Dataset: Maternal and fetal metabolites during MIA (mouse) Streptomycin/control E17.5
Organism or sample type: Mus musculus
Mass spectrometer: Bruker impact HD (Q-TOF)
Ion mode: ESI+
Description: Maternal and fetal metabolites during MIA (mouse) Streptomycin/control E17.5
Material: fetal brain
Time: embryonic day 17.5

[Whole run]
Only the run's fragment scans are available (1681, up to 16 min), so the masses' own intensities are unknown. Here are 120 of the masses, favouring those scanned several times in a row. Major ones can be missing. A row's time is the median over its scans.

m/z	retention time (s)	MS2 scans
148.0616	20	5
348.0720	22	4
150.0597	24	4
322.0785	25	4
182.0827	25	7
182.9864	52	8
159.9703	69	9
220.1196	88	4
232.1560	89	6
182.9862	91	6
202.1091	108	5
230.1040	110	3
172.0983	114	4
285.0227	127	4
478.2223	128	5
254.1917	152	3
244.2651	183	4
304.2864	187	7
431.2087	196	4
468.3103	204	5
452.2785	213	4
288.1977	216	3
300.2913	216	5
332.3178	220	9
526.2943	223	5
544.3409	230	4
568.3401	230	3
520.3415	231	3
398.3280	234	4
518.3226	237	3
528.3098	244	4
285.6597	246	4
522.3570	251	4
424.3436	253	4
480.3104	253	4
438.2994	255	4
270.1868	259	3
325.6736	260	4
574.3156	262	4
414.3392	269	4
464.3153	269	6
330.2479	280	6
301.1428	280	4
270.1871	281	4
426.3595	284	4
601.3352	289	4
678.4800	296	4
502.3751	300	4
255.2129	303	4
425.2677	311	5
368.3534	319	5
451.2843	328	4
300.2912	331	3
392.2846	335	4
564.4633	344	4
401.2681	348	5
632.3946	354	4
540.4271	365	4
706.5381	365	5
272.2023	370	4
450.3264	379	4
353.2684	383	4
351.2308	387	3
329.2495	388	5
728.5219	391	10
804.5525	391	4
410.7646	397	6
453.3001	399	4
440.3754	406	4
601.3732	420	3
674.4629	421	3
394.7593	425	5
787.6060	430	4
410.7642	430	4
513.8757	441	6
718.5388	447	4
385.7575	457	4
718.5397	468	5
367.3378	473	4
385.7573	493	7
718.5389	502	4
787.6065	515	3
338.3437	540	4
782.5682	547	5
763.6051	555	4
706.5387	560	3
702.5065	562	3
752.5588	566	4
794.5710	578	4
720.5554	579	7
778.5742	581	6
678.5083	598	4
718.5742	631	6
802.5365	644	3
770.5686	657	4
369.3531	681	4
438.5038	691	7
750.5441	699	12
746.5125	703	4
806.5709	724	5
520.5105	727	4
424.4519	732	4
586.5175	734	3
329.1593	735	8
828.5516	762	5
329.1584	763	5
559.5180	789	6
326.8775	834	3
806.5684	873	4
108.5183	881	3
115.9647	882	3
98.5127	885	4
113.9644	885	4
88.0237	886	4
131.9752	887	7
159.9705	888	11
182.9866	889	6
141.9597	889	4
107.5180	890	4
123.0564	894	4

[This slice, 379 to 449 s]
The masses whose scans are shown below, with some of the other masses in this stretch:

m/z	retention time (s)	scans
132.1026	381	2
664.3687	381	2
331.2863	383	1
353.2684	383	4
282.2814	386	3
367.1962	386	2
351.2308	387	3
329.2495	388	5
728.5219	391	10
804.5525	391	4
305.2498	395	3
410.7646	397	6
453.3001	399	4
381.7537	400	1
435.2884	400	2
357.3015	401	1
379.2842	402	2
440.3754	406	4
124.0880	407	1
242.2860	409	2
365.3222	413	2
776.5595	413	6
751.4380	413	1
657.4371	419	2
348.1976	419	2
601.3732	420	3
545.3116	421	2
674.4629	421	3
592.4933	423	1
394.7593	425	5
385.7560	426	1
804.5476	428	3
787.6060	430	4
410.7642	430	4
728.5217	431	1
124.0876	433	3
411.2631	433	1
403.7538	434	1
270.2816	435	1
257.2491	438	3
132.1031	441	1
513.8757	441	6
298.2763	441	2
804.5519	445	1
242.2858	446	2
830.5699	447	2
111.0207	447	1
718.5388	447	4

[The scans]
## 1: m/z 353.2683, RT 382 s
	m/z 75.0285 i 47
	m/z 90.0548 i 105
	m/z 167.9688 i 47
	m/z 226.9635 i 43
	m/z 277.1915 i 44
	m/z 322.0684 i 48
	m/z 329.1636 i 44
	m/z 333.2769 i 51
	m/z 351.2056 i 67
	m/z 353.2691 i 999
Ion formula probably C19H38NaO4+. Another ion of the same compound would help confirm this.

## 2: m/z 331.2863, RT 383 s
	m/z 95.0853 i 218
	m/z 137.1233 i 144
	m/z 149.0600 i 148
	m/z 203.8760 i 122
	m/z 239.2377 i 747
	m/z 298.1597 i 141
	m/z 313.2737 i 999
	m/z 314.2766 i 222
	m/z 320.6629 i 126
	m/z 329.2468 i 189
The ion is C19H39O4+. Estimated probability 0.90.

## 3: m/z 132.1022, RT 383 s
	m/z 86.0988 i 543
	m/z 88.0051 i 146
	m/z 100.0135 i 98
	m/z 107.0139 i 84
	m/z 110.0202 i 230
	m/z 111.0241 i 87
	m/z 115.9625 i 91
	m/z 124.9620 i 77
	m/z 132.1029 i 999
The ion is C6H14NO2+.

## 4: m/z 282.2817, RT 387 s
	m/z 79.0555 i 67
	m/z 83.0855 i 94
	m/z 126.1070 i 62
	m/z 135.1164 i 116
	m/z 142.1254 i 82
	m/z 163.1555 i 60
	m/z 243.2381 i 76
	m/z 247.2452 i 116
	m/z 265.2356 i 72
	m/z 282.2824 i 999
Precursor loses H2O + NH3 to 247.2452. The ion is C18H36NO+. A better scan would help confirm this.

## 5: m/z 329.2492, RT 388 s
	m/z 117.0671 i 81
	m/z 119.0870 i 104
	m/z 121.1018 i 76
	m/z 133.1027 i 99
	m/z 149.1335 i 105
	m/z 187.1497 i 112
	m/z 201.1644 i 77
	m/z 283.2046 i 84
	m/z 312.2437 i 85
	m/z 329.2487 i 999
The ion is C22H33O2+. Estimated probability 0.99.

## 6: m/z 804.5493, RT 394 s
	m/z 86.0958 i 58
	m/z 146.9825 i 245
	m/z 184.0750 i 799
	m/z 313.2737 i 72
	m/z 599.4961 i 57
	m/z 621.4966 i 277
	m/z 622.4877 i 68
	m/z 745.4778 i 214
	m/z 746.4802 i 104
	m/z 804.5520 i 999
Precursor loses C3H9N to 745.4778. Probably PC 38:7, C46H78NO8P, as [M+H]+. Estimated probability 0.89.

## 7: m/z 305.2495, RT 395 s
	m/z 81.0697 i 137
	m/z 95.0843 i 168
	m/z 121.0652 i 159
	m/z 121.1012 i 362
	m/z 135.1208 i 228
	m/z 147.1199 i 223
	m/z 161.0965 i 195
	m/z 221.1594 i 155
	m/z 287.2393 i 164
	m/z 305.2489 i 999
Precursor loses H2O to 287.2393. The ion is C20H33O2+.

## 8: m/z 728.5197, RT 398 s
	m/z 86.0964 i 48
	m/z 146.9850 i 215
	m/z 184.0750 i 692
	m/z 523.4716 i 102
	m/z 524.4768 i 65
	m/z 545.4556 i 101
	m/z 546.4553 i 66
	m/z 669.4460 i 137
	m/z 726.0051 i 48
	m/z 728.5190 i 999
Precursor loses C3H9N to 669.4460. Ion formula probably C38H76NNaO8P+. Estimated probability 0.87. Class: Glycerophospholipids.

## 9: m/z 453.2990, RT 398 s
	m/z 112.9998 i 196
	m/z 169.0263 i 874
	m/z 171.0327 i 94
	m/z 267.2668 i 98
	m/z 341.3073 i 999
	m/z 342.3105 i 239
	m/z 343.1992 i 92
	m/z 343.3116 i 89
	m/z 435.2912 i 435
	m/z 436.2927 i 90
Precursor loses H2O to 435.2912. [M+H]+ of C22H45O7P; a weak lead is CCCCCCCCCCCCCCCCCC(=O)OCC(O)COP(=O)(O)OC or something close to it. A better scan would help confirm this. Estimated probability 0.66.

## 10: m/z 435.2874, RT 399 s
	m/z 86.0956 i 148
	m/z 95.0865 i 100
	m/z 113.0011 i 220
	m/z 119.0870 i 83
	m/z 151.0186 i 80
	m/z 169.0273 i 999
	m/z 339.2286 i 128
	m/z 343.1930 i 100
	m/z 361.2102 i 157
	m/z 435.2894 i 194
Elutes with scan 9, and the two masses fit one molecule, C22H45O7P, as [M+H]+ there and [M+H-H2O]+ here. Without that clue: Low-mass fragments fit 119.0870 C9H11+, 95.0865 C7H11+, 86.0956 C5H12N+. No confident formula. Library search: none.

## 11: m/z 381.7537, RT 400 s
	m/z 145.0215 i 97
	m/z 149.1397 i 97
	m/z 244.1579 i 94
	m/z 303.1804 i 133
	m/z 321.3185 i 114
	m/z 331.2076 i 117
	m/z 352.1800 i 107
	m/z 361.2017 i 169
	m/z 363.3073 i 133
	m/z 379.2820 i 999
Low-mass fragments fit 149.1397 C5H17N4O+. No confident formula. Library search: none.

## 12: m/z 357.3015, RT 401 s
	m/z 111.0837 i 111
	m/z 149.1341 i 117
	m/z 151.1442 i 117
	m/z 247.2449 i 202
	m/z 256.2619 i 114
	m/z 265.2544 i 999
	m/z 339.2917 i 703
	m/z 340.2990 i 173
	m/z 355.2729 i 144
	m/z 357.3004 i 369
Precursor loses H2O to 339.2917. Ion C21H41O4+, likely [M+H]+ of C21H40O4; structure open. Estimated probability 0.75.

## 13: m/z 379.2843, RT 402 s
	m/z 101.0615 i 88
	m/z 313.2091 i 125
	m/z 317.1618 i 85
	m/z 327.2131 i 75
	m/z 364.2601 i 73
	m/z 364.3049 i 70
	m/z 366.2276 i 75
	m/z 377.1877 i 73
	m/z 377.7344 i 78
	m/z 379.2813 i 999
Comes out with scan 12, and together they fit one molecule, C21H40O4, as [M+H]+ there and [M+Na]+ here. That would make the ion C21H40NaO4+.

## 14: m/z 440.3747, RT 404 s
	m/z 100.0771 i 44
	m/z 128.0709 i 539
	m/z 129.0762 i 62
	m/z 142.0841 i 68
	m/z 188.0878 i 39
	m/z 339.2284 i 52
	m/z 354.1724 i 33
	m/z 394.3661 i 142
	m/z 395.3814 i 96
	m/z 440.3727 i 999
Ion formula probably C26H50NO4+. Estimated probability 0.61.

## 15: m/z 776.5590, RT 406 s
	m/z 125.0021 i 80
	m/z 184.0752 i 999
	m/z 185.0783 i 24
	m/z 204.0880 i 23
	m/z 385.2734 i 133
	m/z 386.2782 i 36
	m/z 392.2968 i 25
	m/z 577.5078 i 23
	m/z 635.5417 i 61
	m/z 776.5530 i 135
The ion is C45H79NO7P+. Estimated probability 0.98. Class: Glycerophospholipids.

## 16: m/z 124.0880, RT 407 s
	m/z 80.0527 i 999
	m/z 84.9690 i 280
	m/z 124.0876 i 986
Ion formula probably C6H10N3+. A better scan would help confirm this.

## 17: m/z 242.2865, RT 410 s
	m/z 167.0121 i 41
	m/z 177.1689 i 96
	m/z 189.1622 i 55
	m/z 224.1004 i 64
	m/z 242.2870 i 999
Ion formula probably C16H36N+.

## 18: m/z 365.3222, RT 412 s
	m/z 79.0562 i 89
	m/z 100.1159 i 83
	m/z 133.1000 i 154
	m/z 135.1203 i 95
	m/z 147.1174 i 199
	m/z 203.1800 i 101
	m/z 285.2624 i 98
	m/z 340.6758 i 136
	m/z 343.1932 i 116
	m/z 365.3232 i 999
No confident formula. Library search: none.

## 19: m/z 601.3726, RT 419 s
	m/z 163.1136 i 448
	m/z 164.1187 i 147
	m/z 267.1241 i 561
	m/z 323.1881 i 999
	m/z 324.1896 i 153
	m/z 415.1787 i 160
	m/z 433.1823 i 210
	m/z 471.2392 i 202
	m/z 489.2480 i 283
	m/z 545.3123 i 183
Precursor loses C4H8 to 545.3123. Ion formula probably C35H53O8+. Estimated probability 0.55.
Chance of each structure for C35H52O8 [M+H]+: 0.13 CC(C)(C)c1cc(CCC(=O)OCC(CO)(CO)COC(=O)CCc2cc(C(C)(C)C)c(O)c(C(C)(C)C)c2)ccc1O (in silico); 0.87 none of these

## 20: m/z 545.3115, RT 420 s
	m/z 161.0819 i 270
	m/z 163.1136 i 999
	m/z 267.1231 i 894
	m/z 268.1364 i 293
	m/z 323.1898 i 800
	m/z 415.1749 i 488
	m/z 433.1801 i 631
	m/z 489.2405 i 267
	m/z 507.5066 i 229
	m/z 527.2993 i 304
Precursor loses H2O to 527.2993. Ion formula probably C31H45O8+. Estimated probability 0.61.
Chance of each structure for C31H44O8 [M+H]+: 0.19 CC(C)(C)c1cc(CCC(=O)OCC(CO)(CO)COC(=O)CCc2ccc(O)c(C(C)(C)C)c2)ccc1O; 0.06 20-Methoxy-Fijianolide A, C=C1CC(C)CC2CC=CC(CC=CC(=O)OC3CC(OC3(C=CC3CC(C)=CCO3)OC)C(O)C(O)C1)O2; 0.75 none of these

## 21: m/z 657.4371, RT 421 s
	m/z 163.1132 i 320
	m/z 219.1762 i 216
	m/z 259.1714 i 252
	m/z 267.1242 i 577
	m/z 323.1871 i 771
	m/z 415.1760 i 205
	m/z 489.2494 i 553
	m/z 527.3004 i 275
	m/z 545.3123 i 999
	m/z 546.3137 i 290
[M+H]+ of C39H60O8; a weak lead is CC(C)(C)c1cc(CCC(=O)OCC(CO)(CO)COC(=O)CCc2cc(C(C)(C)C)c(O)c(C(C)(C)C)c2)cc(C(C)(C)C)c1O or something close to it. Estimated probability 0.52. Class: Benzene and substituted derivatives.
Chance of each structure for C39H60O8 [M+H]+: 0.36 CC(C)(C)c1cc(CCC(=O)OCC(CO)(CO)COC(=O)CCc2cc(C(C)(C)C)c(O)c(C(C)(C)C)c2)cc(C(C)(C)C)c1O; 0.04 CC(C)(C)c1cc(CCC(=O)OCC(C)(COC(=O)CCc2cc(C(C)(C)C)c(O)c(C(C)(C)C)c2)C(O)O)cc(C(C)(C)C)c1O; 0.60 none of these

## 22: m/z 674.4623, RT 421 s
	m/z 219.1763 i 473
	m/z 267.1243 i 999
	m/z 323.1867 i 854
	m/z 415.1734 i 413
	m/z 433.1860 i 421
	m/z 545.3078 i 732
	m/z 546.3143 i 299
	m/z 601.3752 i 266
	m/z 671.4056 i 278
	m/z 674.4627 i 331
Appears at about the same time as scan 21, and the two masses fit one molecule, C39H60O8, as [M+H]+ there and [M+NH4]+ here. [M+NH4]+ of C39H60O8; a weak lead is CC(C)(C)c1cc(CCC(=O)OCC(CO)(CO)COC(=O)CCc2cc(C(C)(C)C)c(O)c(C(C)(C)C)c2)cc(C(C)(C)C)c1O or something close to it. Estimated probability 0.51. Class: Benzene and substituted derivatives.
Chance of each structure for C39H60O8 [M+NH4]+: 0.45 CC(C)(C)c1cc(CCC(=O)OCC(CO)(CO)COC(=O)CCc2cc(C(C)(C)C)c(O)c(C(C)(C)C)c2)cc(C(C)(C)C)c1O; 0.55 none of these

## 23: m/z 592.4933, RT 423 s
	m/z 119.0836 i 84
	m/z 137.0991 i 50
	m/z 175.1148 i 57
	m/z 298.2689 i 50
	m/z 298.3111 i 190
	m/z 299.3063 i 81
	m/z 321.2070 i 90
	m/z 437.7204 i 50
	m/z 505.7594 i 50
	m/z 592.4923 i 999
No confident formula. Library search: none.

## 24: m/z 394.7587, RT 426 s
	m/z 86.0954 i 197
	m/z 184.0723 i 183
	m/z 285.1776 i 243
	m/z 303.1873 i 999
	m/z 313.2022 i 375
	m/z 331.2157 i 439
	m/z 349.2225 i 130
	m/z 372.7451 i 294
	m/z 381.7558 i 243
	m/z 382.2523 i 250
Low-mass fragments fit 86.0954 C5H12N+. No confident formula. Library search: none.

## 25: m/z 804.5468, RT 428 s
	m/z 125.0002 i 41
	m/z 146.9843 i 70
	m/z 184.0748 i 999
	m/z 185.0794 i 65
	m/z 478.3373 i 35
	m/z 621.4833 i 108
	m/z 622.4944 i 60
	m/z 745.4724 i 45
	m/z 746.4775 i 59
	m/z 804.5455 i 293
The ion is C44H80NNaO8P+. Estimated probability 0.96. Class: Glycerophospholipids. A better scan would help confirm this.

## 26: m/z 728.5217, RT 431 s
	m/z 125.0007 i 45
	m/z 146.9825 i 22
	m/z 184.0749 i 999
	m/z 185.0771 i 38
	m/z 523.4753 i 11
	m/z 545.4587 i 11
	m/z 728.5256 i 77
Ion C40H75NO8P+, likely [M+H]+ of C40H74NO8P; structure open. Estimated probability 0.92. Class: Glycerophospholipids.

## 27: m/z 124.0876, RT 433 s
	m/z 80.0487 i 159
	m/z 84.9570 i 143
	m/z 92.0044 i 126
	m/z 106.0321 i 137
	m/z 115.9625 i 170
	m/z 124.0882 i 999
The ion is C6H10N3+. A better scan would help confirm this.

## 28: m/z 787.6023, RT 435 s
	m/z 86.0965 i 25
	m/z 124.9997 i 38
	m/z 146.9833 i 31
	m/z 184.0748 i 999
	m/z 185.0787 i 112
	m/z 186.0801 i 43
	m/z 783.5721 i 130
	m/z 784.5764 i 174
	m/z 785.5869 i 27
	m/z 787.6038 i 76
The ion is C44H85NO8P+. Estimated probability 0.94. Class: Glycerophospholipids. The selected precursor is its M+1 isotope peak.

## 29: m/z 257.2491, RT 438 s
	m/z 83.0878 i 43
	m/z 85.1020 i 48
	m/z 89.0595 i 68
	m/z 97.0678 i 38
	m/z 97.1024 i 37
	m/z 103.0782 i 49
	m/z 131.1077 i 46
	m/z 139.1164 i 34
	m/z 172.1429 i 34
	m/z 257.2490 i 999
Ion formula probably C16H33O2+.

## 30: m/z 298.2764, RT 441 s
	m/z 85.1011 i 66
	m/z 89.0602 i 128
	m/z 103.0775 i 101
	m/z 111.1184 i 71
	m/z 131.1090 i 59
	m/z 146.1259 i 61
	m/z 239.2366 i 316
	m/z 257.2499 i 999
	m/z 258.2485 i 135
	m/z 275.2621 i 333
The ion is C18H36NO2+. Estimated probability 0.95.

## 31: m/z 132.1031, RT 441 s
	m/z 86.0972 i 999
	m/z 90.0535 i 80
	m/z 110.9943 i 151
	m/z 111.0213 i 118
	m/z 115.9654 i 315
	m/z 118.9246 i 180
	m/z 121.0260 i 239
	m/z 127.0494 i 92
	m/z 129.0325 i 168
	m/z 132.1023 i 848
Precursor loses CH2O2 to 86.0972. Ion formula probably C6H14NO2+. A better scan would help confirm this.

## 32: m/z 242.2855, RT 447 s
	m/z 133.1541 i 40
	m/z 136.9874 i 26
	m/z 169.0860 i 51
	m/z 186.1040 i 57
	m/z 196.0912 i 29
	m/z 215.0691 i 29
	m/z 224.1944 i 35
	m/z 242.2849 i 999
Ion formula probably C16H36N+.

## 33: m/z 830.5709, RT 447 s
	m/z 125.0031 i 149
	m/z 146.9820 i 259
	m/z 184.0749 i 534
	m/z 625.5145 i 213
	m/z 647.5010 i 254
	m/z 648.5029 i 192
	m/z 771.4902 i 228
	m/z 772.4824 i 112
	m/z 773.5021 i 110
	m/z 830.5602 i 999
Probably PC 40:8, C48H80NO8P, as [M+H]+. Estimated probability 0.75.

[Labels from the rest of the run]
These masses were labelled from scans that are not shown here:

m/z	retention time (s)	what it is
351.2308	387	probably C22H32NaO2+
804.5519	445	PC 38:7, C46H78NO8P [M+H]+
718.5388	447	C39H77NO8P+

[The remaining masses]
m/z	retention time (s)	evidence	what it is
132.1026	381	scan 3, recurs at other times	probably C6H14NO2+ (perhaps background, or a peak's tail)
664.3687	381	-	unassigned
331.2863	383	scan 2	C19H39O4+
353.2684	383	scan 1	tentatively C19H38NaO4+
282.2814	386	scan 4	probably C18H36NO+
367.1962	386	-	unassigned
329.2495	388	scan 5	C22H33O2+
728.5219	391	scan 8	tentatively C38H76NNaO8P+
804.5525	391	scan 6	likely PC 38:7, C46H78NO8P [M+H]+
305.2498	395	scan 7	probably C20H33O2+
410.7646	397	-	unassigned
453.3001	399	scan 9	tentatively CCCCCCCCCCCCCCCCCC(=O)OCC(O)COP(=O)(O)OC or an isomer, C22H45O7P [M+H]+
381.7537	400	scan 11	unassigned
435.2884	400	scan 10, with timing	probably [M+H-H2O]+ of the molecule that gives 453.3001 (tentatively CCCCCCCCCCCCCCCCCC(=O)OCC(O)COP(=O)(O)OC or an isomer)
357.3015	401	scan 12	probably C21H40O4 [M+H]+
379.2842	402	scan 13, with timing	probably [M+Na]+ of the molecule that gives 357.3015 (C21H40O4)
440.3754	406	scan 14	tentatively C26H50NO4+
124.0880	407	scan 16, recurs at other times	tentatively C6H10N3+ (perhaps background, or a peak's tail)
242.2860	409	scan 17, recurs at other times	tentatively C16H36N+ (perhaps background, or a peak's tail)
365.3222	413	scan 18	unassigned
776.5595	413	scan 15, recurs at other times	C45H79NO7P+ (perhaps background, or a peak's tail)
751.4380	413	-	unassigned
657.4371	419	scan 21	tentatively CC(C)(C)c1cc(CCC(=O)OCC(CO)(CO)COC(=O)CCc2cc(C(C)(C)C)c(O)c(C(C)(C)C)c2)cc(C(C)(C)C)c1O or an isomer, C39H60O8 [M+H]+, usually a lab contaminant
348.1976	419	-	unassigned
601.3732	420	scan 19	tentatively C35H53O8+
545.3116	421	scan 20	tentatively C31H45O8+
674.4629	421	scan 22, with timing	probably [M+NH4]+ of the molecule that gives 657.4371 (C39H60O8), usually a lab contaminant
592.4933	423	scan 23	unassigned
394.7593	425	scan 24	unassigned
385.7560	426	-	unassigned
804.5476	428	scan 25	probably C44H80NNaO8P+
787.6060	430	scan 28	perhaps an isotope peak of C44H85NO8P+
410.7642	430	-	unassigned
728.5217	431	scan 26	probably C40H74NO8P [M+H]+
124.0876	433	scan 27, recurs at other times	probably C6H10N3+ (perhaps background, or a peak's tail)
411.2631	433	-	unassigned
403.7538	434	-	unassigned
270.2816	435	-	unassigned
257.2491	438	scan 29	tentatively C16H33O2+
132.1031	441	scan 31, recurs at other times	tentatively C6H14NO2+ (perhaps background, or a peak's tail)
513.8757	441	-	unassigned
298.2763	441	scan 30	C18H36NO2+
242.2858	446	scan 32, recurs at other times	tentatively C16H36N+ (perhaps background, or a peak's tail)
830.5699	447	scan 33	likely PC 40:8, C48H80NO8P [M+H]+
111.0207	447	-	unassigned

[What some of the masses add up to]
- At 399 s, 2 masses probably come from one molecule, tentatively CCCCCCCCCCCCCCCCCC(=O)OCC(O)COP(=O)(O)OC or an isomer (C22H45O7P): 453.3001 [M+H]+ and 435.2884 [M+H-H2O]+.
- At 401 s, 2 masses probably come from one molecule, C21H40O4: 357.3015 [M+H]+ and 379.2842 [M+Na]+.
- At 419 s, 2 masses probably come from one molecule, tentatively CC(C)(C)c1cc(CCC(=O)OCC(CO)(CO)COC(=O)CCc2cc(C(C)(C)C)c(O)c(C(C)(C)C)c2)cc(C(C)(C)C)c1O or an isomer (C39H60O8), usually a lab contaminant: 657.4371 [M+H]+ and 674.4629 [M+NH4]+.